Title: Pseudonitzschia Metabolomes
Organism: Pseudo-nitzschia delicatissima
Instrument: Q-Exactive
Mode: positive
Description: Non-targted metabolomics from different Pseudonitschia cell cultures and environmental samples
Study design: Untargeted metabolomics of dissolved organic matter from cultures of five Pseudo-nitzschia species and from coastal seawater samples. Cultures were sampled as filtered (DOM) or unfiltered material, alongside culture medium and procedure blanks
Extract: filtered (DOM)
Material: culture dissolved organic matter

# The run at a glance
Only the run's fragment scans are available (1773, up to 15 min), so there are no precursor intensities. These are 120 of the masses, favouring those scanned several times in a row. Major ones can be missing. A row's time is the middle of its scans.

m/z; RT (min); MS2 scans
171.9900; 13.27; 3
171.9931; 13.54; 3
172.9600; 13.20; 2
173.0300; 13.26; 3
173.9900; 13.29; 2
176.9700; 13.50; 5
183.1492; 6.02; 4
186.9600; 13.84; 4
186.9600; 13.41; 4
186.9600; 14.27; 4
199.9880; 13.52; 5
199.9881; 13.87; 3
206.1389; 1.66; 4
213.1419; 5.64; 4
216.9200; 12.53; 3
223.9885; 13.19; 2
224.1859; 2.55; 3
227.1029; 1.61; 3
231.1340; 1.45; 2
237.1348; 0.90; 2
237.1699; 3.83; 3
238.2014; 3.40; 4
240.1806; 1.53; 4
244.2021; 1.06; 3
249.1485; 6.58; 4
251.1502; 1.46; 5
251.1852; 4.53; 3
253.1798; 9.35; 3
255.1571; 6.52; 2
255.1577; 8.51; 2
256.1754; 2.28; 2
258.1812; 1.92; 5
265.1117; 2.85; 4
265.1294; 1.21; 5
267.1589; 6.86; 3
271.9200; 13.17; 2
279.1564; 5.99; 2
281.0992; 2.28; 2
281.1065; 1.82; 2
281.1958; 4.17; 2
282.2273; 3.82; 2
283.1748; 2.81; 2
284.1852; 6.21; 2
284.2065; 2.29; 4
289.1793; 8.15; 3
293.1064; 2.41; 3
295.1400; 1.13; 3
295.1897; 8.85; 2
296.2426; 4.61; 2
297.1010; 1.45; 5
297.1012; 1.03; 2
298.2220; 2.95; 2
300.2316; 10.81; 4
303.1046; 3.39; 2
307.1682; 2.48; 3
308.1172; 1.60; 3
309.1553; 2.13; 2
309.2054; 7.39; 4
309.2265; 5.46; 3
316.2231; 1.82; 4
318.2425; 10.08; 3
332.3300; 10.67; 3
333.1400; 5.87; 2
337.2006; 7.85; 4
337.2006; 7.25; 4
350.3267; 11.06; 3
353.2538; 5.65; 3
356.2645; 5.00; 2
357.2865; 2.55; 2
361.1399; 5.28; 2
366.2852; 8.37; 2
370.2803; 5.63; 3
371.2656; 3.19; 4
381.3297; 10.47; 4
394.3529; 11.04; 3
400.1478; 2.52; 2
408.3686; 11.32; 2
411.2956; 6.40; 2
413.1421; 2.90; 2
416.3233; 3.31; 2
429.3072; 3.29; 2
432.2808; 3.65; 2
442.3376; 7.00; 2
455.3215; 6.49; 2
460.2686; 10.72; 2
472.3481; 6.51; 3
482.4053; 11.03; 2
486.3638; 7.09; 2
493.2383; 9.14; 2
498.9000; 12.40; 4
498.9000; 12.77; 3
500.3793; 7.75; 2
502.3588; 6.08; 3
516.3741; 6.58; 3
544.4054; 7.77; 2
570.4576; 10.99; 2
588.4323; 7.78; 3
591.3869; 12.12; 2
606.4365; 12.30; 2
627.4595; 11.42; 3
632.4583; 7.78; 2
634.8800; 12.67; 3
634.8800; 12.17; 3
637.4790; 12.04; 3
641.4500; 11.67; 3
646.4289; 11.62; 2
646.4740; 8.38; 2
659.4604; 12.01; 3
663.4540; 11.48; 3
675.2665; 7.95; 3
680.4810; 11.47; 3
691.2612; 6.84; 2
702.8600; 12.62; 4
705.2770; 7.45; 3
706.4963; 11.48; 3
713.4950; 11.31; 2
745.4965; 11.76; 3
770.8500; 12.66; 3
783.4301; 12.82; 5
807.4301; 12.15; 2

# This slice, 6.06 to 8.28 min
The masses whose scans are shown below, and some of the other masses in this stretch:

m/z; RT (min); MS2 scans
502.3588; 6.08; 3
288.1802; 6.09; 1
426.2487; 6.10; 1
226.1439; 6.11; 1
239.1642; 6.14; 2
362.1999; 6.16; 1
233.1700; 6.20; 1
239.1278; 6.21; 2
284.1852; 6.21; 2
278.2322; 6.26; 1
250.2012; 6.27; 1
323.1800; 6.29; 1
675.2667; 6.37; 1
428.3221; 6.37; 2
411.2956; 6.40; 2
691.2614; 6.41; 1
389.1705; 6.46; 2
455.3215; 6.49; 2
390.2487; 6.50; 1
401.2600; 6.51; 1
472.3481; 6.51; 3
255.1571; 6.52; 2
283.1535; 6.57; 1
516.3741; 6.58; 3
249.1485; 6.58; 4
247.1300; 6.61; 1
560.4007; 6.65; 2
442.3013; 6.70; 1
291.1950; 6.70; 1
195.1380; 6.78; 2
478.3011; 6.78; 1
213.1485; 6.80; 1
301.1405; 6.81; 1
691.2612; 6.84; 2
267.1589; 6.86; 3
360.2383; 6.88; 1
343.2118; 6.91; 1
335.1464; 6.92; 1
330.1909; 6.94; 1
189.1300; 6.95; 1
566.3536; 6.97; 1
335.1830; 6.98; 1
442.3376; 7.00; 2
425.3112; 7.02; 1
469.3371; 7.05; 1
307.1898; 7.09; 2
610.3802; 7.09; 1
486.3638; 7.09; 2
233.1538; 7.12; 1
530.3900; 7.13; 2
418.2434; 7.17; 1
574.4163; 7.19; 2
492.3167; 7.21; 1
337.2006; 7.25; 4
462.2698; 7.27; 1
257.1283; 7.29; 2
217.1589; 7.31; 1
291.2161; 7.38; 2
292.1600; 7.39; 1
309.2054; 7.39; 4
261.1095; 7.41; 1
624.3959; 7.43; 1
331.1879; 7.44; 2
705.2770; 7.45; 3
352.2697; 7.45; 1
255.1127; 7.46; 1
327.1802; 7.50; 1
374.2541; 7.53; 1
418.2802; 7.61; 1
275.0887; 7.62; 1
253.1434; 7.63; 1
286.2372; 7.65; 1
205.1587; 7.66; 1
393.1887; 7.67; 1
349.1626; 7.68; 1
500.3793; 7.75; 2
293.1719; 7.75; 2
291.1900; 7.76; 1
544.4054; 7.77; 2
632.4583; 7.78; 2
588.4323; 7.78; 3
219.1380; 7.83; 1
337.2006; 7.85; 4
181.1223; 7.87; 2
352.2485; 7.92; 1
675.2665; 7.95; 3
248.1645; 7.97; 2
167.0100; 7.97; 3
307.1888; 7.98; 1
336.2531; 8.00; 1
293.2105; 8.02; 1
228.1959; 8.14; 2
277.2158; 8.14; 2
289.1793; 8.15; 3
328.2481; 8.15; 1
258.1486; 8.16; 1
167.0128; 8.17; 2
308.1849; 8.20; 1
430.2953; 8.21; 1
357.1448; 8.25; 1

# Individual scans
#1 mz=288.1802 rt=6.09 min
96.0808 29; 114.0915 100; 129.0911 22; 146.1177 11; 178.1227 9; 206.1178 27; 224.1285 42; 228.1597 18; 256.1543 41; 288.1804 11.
The ion is C14H26NO5+.
Peaks:
  96.0808: C6H10N+
  114.0915: C6H12NO+
  129.0911: C7H13O2+
  146.1177: C7H16NO2+
  178.1227: C11H16NO+
  206.1178: C12H16NO2+
  224.1285: C12H18NO3+
  228.1597: C12H22NO3+
  256.1543: C13H22NO4+
  288.1804: C14H26NO5+ (precursor)

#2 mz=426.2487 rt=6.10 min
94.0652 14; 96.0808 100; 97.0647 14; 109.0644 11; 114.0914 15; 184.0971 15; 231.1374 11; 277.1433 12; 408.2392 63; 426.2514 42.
The ion is C22H36NO7+.
Peaks:
  94.0652: C6H8N+
  96.0808: C6H10N+
  97.0647: C6H9O+
  109.0644: C7H9O+
  114.0914: C6H12NO+
  184.0971: C9H14NO3+
  231.1374: C15H19O2+
  277.1433: C16H21O4+
  408.2392: C22H34NO6+
  426.2514: C22H36NO7+ (precursor)

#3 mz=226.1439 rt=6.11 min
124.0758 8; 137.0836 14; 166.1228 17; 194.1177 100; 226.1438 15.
Likely formula C12H19NO3 ([M+H]+, ion C12H20NO3+).
Peaks:
  124.0758: C7H10NO+
  137.0836: C8H11NO+•
  166.1228: C10H16NO+
  194.1177: C11H16NO2+
  226.1438: C12H20NO3+ (precursor)

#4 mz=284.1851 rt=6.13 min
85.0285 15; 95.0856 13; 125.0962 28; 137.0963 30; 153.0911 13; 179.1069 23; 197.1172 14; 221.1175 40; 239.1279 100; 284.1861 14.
Best ion formula, uncertain: C15H26NO4+. A better scan would help confirm this.
Peaks:
  85.0285: C4H5O2+
  95.0856: C7H11+
  125.0962: C8H13O+
  137.0963: C9H13O+
  153.0911: C9H13O2+
  179.1069: C11H15O2+
  197.1172: C11H17O3+
  221.1175: C13H17O3+
  239.1279: C13H19O4+
  284.1861: C15H26NO4+ (precursor)

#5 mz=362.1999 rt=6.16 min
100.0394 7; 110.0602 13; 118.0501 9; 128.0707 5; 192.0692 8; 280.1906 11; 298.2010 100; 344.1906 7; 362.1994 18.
Likely formula C17H31NO5S ([M+H]+, ion C17H32NO5S+). This ion alone may not settle the call.
Peaks:
  100.0394: C4H6NO2+
  110.0602: C6H8NO+
  118.0501: C4H8NO3+
  128.0707: C6H10NO2+
  192.0692: C7H14NO3S+
  280.1906: C16H26NO3+
  298.2010: C16H28NO4+
  344.1906: C17H30NO4S+
  362.1994: C17H32NO5S+ (precursor)

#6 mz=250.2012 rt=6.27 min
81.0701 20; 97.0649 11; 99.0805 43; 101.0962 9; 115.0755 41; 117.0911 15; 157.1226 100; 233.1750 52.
Likely formula C12H24O4 ([M+NH4]+, ion C12H28NO4+).
Peaks:
  81.0701: C6H9+
  97.0649: C6H9O+
  99.0805: C6H11O+
  101.0962: C6H13O+
  115.0755: C6H11O2+
  117.0911: C6H13O2+
  157.1226: C9H17O2+
  233.1750: C12H25O4+

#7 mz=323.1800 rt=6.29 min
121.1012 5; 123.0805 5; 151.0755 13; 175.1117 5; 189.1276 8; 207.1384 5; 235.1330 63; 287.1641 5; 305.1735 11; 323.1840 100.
By mass alone: 123.0805 C8H11O+, 121.1012 C9H13+. Formula: undetermined. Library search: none.

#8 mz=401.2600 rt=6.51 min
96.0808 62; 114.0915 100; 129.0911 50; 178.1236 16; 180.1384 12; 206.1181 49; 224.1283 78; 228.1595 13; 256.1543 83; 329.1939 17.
By mass alone: 129.0911 C7H13O2+, 114.0915 C6H12NO+, 96.0808 C6H10N+. Formula: undetermined. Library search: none.

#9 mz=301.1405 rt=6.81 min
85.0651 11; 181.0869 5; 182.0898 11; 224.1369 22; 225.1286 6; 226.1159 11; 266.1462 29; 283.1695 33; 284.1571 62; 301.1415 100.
Best ion formula, uncertain: C16H22NaO4+. This ion alone may not settle the call.

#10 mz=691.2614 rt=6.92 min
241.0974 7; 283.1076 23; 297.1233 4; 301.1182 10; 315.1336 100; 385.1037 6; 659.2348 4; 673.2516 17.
Best ion formula, uncertain: C35H39N4O11+.
Peaks:
  241.0974: C14H13N2O2+
  283.1076: C16H15N2O3+
  297.1233: C17H17N2O3+
  301.1182: C16H17N2O4+
  315.1336: C17H19N2O4+
  385.1037: C19H17N2O7+
  659.2348: C34H35N4O10+
  673.2516: C35H37N4O10+

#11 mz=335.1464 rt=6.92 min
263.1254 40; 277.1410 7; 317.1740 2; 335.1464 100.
Likely formula C16H24O6 ([M+Na]+, ion C16H24NaO6+).
Peaks:
  263.1254: C13H20NaO4+
  277.1410: C14H22NaO4+
  335.1464: C16H24NaO6+ (precursor)

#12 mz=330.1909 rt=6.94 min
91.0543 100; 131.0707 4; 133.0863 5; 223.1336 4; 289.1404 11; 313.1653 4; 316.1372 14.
Comes out with scan 11, and together they fit one molecule, C16H24O6, as [M+Na]+ there and [M+NH4]+ here. The ion is then C16H28NO6+.
Peaks:
  91.0543: C7H7+
  131.0707: C6H11O3+
  133.0863: C6H13O3+
  223.1336: C13H19O3+
  313.1653: C16H25O6+

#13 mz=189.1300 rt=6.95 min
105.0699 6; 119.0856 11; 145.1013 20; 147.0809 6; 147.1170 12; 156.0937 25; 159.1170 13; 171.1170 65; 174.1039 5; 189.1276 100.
Likely formula C13H16O ([M+H]+, ion C13H17O+).
Peaks:
  105.0699: C8H9+
  119.0856: C9H11+
  145.1013: C11H13+
  147.0809: C10H11O+
  147.1170: C11H15+
  156.0937: C12H12+•
  159.1170: C12H15+
  171.1170: C13H15+
  189.1276: C13H17O+ (precursor)

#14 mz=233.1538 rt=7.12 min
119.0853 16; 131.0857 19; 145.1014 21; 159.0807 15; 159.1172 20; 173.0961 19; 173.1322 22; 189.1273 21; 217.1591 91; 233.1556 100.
The ion is C15H21O2+.
Peaks:
  119.0853: C9H11+
  131.0857: C10H11+
  145.1014: C11H13+
  159.0807: C11H11O+
  159.1172: C12H15+
  173.0961: C12H13O+
  173.1322: C13H17+
  189.1273: C13H17O+
  233.1556: C15H21O2+ (precursor)

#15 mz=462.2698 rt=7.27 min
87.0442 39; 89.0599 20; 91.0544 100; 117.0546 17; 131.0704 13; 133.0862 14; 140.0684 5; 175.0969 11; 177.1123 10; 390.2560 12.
Candidate ion formulas, none certain: C22H40NO9+, score 0.66. Under C22H40NO9+: fragment formulas: 177.1123 C8H17O4+, 175.0969 C8H15O4+, 133.0862 C6H13O3+, 131.0704 C6H11O3+, 117.0546 C5H9O3+, 91.0544 C7H7+, 89.0599 C4H9O2+, 87.0442 C4H7O2+. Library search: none.

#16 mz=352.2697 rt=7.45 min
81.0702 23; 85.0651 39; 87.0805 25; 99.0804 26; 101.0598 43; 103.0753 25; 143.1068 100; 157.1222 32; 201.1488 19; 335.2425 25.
Likely formula C17H34O6 ([M+NH4]+, ion C17H38NO6+).
Peaks:
  81.0702: C6H9+
  85.0651: C5H9O+
  87.0805: C5H11O+
  99.0804: C6H11O+
  101.0598: C5H9O2+
  103.0753: C5H11O2+
  143.1068: C8H15O2+
  157.1222: C9H17O2+
  335.2425: C17H35O6+

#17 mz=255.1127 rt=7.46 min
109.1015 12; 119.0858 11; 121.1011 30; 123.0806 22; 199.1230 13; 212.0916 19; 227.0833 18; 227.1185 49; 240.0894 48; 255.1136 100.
Likely formula C15H14N2O2 ([M+H]+, ion C15H15N2O2+).
Peaks:
  119.0858: C9H11+
  123.0806: C8H11O+
  199.1230: C13H15N2+
  227.1185: C14H15N2O+
  240.0894: C14H12N2O2+•
  255.1136: C15H15N2O2+ (precursor)

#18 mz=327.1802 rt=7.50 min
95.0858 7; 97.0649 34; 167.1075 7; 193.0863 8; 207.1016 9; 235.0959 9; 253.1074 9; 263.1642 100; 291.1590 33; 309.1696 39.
The ion is C17H27O6+.
Peaks:
  95.0858: C7H11+
  97.0649: C6H9O+
  167.1075: C10H15O2+
  193.0863: C11H13O3+
  207.1016: C12H15O3+
  253.1074: C13H17O5+
  263.1642: C16H23O3+
  291.1590: C17H23O4+
  309.1696: C17H25O5+

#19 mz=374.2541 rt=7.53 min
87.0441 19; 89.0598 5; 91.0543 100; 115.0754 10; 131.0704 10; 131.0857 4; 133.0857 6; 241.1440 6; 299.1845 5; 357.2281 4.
The ion is C19H36NO6+. Likely class: Benzene and substituted derivatives.
Peaks:
  87.0441: C4H7O2+
  89.0598: C4H9O2+
  91.0543: C7H7+
  115.0754: C6H11O2+
  131.0704: C6H11O3+
  131.0857: C10H11+
  133.0857: C6H13O3+
  241.1440: C13H21O4+
  299.1845: C16H27O5+
  357.2281: C19H33O6+

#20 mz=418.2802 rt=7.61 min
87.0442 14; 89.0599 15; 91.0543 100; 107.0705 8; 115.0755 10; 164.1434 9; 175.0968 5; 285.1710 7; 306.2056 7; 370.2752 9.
Likely formula C21H36O7 ([M+NH4]+, ion C21H40NO7+).
Peaks:
  87.0442: C4H7O2+
  89.0599: C4H9O2+
  91.0543: C7H7+
  107.0705: C4H11O3+
  115.0755: C6H11O2+
  164.1434: C11H18N+
  175.0968: C8H15O4+
  285.1710: C15H25O5+
  306.2056: C18H28NO3+

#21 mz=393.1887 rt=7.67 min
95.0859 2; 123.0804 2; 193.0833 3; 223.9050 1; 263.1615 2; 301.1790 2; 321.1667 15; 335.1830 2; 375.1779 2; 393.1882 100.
Best ion formula, uncertain: C19H30NaO7+.
Peaks:
  95.0859: C7H11+
  123.0804: C8H11O+
  193.0833: C9H14NaO3+
  263.1615: C14H24NaO3+
  301.1790: C19H25O3+
  321.1667: C16H26NaO5+
  335.1830: C17H28NaO5+
  375.1779: C19H28NaO6+
  393.1882: C19H30NaO7+ (precursor)

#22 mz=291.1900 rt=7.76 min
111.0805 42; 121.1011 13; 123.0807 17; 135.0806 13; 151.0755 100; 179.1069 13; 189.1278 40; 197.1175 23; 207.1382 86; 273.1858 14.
By mass alone: 121.1011 C9H13+, 111.0805 C7H11O+. Formula: undetermined. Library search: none.

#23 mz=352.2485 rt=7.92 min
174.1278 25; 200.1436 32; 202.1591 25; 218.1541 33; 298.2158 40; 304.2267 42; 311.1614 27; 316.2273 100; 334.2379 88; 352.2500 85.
The ion is C20H34NO4+.
Peaks:
  174.1278: C12H16N+
  202.1591: C14H20N+
  218.1541: C14H20NO+
  298.2158: C20H28NO+
  304.2267: C19H30NO2+
  316.2273: C20H30NO2+
  334.2379: C20H32NO3+
  352.2500: C20H34NO4+ (precursor)

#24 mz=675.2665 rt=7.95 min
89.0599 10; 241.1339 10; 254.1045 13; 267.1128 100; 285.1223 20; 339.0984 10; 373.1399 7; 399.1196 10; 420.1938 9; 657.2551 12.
Likely formula C35H38N4O10 ([M+H]+, ion C35H39N4O10+).
Peaks:
  241.1339: C15H17N2O+
  254.1045: C15H14N2O2+•
  267.1128: C16H15N2O2+
  339.0984: C18H15N2O5+
  373.1399: C19H21N2O6+
  399.1196: C20H19N2O7+
  657.2551: C35H37N4O9+

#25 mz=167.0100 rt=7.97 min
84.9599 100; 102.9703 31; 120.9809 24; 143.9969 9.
Likely calcium adduct ion: CaC3H8N2O2Na+.

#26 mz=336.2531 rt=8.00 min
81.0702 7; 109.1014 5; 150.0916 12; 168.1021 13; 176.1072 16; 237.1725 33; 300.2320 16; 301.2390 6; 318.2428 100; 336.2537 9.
Likely formula C20H33NO3 ([M+H]+, ion C20H34NO3+).
Candidates for C20H33NO3 [M+H]+, with the chance of each:
  C=CC1(C)CC(O)C2(C)C(C)CCC3(CCC(=NO)C32)C(C)C1O 26%
  other 74%
Peaks:
  81.0702: C6H9+
  109.1014: C8H13+
  150.0916: C9H12NO+
  168.1021: C9H14NO2+
  176.1072: C11H14NO+
  237.1725: C14H23NO2+•
  300.2320: C20H30NO+
  318.2428: C20H32NO2+
  336.2537: C20H34NO3+ (precursor)

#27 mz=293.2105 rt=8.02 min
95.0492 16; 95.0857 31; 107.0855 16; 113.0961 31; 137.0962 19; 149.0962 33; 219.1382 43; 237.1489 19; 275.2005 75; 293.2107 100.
The ion is C18H29O3+.
Peaks:
  95.0492: C6H7O+
  95.0857: C7H11+
  107.0855: C8H11+
  113.0961: C7H13O+
  137.0962: C9H13O+
  149.0962: C10H13O+
  219.1382: C14H19O2+
  237.1489: C14H21O3+
  275.2005: C18H27O2+
  293.2107: C18H29O3+ (precursor)

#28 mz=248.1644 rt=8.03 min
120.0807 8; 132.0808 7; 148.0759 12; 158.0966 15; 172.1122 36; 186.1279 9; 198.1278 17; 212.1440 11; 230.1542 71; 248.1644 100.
Likely formula C15H21NO2 ([M+H]+, ion C15H22NO2+).
Peaks:
  120.0807: C8H10N+
  132.0808: C9H10N+
  148.0759: C9H10NO+
  158.0966: C11H12N+
  172.1122: C12H14N+
  186.1279: C13H16N+
  198.1278: C14H16N+
  212.1440: C15H18N+
  230.1542: C15H20NO+
  248.1644: C15H22NO2+ (precursor)

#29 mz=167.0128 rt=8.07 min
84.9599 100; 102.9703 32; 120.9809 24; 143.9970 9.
Reads as inorganic or metal-containing ion.

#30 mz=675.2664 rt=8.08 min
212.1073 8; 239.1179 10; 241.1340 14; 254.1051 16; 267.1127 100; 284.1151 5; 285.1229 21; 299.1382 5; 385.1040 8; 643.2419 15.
Likely formula C35H38N4O10 ([M+H]+, ion C35H39N4O10+).
Peaks:
  212.1073: C14H14NO+
  239.1179: C15H15N2O+
  241.1340: C15H17N2O+
  254.1051: C15H14N2O2+•
  267.1127: C16H15N2O2+
  285.1229: C16H17N2O3+
  299.1382: C17H19N2O3+
  385.1040: C19H17N2O7+
  643.2419: C34H35N4O9+

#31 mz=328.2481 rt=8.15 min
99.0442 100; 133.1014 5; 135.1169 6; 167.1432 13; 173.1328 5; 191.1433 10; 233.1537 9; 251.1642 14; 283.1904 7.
Precursor ion composition C18H34NO4+; no structure assigned.
Peaks:
  99.0442: C5H7O2+
  133.1014: C10H13+
  135.1169: C10H15+
  167.1432: C11H19O+
  173.1328: C13H17+
  233.1537: C15H21O2+
  251.1642: C15H23O3+
  283.1904: C16H27O4+

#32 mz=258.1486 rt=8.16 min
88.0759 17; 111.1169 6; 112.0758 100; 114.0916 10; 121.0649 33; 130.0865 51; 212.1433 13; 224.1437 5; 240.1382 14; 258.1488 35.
The ion is C16H20NO2+.
Peaks:
  88.0759: C4H10NO+
  111.1169: C8H15+
  112.0758: C6H10NO+
  114.0916: C6H12NO+
  121.0649: C8H9O+
  130.0865: C6H12NO2+
  212.1433: C15H18N+
  240.1382: C16H18NO+
  258.1488: C16H20NO2+ (precursor)

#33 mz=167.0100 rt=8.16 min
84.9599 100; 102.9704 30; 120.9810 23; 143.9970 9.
Likely calcium adduct ion: CaC3H8N2O2Na+.

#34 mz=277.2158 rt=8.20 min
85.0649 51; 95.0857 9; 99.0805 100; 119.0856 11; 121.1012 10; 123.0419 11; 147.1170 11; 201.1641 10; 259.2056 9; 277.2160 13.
The ion is C18H29O2+.
Peaks:
  85.0649: C5H9O+
  95.0857: C7H11+
  99.0805: C6H11O+
  119.0856: C9H11+
  121.1012: C9H13+
  147.1170: C11H15+
  201.1641: C15H21+
  259.2056: C18H27O+
  277.2160: C18H29O2+ (precursor)

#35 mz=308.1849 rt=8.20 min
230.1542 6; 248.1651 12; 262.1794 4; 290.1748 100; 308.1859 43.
Likely formula C17H25NO4 ([M+H]+, ion C17H26NO4+).
Peaks:
  230.1542: C15H20NO+
  248.1651: C15H22NO2+
  262.1794: C16H24NO2+
  290.1748: C17H24NO3+
  308.1859: C17H26NO4+ (precursor)

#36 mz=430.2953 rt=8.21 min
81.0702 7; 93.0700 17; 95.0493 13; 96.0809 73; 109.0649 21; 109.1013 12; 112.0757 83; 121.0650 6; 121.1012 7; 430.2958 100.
The ion is C26H40NO4+.
Peaks:
  81.0702: C6H9+
  93.0700: C7H9+
  95.0493: C6H7O+
  96.0809: C6H10N+
  109.0649: C7H9O+
  109.1013: C8H13+
  112.0757: C6H10NO+
  121.0650: C8H9O+
  121.1012: C9H13+
  430.2958: C26H40NO4+ (precursor)

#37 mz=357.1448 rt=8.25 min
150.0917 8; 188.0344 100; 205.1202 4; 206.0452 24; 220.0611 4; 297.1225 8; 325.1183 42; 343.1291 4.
Best ion formula, uncertain: C19H21N2O5+.
Peaks:
  150.0917: C9H12NO+
  188.0344: C10H6NO3+
  206.0452: C10H8NO4+
  220.0611: C11H10NO4+
  297.1225: C17H17N2O3+
  325.1183: C18H17N2O4+
  343.1291: C18H19N2O5+

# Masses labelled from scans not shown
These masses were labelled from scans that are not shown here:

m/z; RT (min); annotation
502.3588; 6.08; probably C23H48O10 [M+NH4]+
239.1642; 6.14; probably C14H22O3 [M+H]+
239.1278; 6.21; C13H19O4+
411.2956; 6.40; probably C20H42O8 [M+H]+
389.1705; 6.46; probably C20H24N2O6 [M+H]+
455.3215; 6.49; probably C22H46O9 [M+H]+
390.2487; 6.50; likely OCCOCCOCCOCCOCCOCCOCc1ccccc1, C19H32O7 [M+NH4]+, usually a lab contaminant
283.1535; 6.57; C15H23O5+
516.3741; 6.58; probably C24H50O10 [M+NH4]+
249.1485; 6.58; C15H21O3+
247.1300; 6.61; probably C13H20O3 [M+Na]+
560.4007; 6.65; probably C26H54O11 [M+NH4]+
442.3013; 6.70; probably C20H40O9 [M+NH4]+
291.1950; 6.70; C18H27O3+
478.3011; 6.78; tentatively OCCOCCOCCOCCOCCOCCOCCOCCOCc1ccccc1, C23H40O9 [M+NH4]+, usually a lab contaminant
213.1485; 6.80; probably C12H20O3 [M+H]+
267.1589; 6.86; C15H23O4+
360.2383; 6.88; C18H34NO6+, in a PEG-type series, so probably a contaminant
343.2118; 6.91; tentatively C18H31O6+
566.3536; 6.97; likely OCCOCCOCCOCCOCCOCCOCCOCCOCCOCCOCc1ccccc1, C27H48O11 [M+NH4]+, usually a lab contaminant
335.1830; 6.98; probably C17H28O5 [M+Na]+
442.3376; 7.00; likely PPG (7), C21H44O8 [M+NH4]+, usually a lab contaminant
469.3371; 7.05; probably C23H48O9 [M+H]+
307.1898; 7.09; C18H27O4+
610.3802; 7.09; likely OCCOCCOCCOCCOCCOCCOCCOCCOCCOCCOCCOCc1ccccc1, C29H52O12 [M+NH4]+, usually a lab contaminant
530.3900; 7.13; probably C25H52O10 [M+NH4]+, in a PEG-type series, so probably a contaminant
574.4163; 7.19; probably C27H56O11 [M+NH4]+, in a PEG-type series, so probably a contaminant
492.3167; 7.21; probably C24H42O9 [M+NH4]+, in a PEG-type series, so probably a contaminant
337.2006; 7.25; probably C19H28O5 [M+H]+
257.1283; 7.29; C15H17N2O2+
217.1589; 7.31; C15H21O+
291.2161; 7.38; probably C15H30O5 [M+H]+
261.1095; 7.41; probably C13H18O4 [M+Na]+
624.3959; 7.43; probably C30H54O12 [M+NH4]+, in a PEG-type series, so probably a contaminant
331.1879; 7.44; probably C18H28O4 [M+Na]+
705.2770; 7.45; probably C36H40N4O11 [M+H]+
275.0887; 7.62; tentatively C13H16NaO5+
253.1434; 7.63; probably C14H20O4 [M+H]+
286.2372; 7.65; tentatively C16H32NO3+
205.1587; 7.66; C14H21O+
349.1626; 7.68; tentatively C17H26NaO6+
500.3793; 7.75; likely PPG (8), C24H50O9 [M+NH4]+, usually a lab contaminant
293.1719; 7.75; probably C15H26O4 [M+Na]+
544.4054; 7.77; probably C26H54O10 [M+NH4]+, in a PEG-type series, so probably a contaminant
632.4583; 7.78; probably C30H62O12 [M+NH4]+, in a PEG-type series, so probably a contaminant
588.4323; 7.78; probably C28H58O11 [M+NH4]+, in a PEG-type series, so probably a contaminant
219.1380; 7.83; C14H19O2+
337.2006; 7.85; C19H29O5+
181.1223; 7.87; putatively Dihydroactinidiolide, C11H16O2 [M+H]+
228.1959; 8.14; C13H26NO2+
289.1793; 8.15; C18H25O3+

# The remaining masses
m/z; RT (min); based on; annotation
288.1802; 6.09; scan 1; C14H26NO5+
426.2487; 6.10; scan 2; C22H36NO7+
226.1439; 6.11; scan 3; probably C12H19NO3 [M+H]+
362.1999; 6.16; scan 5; probably C17H31NO5S [M+H]+
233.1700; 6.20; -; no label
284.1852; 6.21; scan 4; tentatively C15H26NO4+
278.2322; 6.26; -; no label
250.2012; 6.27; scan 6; probably C12H24O4 [M+NH4]+
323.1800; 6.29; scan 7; no label
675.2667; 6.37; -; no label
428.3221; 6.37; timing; probably [M+NH4]+ of the molecule that gives 411.2956 (C20H42O8)
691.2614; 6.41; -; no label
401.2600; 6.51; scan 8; no label
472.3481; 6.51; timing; probably [M+NH4]+ of the molecule that gives 455.3215 (C22H46O9)
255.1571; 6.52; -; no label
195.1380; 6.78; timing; probably [M+H-H2O]+ of the molecule that gives 213.1485 (C12H20O3)
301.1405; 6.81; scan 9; tentatively C16H22NaO4+
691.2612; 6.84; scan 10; tentatively C35H39N4O11+
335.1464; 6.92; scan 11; probably C16H24O6 [M+Na]+
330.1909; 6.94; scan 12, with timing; probably [M+NH4]+ of the molecule that gives 335.1464 (C16H24O6)
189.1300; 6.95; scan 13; probably C13H16O [M+H]+
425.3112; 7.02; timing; probably [M+H]+ of the molecule that gives 442.3376 (likely PPG (7)), usually a lab contaminant
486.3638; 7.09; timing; probably [M+NH4]+ of the molecule that gives 469.3371 (C23H48O9)
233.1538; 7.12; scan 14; C15H21O2+
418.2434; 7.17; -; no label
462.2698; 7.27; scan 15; no label
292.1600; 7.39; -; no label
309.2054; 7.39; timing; probably [M+H]+ of the molecule that gives 331.1879 (C18H28O4)
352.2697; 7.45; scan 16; probably C17H34O6 [M+NH4]+
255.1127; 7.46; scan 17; probably C15H14N2O2 [M+H]+
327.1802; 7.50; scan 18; C17H27O6+
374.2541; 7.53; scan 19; C19H36NO6+
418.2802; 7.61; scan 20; probably C21H36O7 [M+NH4]+
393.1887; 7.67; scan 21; tentatively C19H30NaO7+
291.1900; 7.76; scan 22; no label
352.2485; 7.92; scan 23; C20H34NO4+
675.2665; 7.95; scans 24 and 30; probably C35H38N4O10 [M+H]+
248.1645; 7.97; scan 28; probably C15H21NO2 [M+H]+
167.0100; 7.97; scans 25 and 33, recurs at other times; probably a calcium adduct ion (perhaps background, or a peak's tail)
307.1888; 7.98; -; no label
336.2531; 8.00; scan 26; probably C20H33NO3 [M+H]+
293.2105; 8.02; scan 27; C18H29O3+
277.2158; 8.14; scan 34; C18H29O2+
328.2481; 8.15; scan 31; C18H34NO4+
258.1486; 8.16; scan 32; C16H20NO2+
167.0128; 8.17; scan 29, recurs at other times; probably an inorganic or metal-containing ion (perhaps background, or a peak's tail)
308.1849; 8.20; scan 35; probably C17H25NO4 [M+H]+
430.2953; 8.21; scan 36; C26H40NO4+
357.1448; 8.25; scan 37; tentatively C19H21N2O5+

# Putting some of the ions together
- At 6.40 min, 2 masses probably come from one molecule, C20H42O8: 411.2956 [M+H]+ and 428.3221 [M+NH4]+.
- At 6.49 min, 2 masses probably come from one molecule, C22H46O9: 455.3215 [M+H]+ and 472.3481 [M+NH4]+.
- At 6.80 min, 2 masses probably come from one molecule, C12H20O3: 213.1485 [M+H]+ and 195.1380 [M+H-H2O]+.
- At 6.92 min, 2 masses probably come from one molecule, C16H24O6: 335.1464 [M+Na]+ and 330.1909 [M+NH4]+.
- At 7.00 min, 2 masses probably come from one molecule, likely PPG (7) (C21H44O8), usually a lab contaminant: 442.3376 [M+NH4]+ and 425.3112 [M+H]+.
- At 7.05 min, 2 masses probably come from one molecule, C23H48O9: 469.3371 [M+H]+ and 486.3638 [M+NH4]+.
- At 7.44 min, 2 masses probably come from one molecule, C18H28O4: 331.1879 [M+Na]+ and 309.2054 [M+H]+.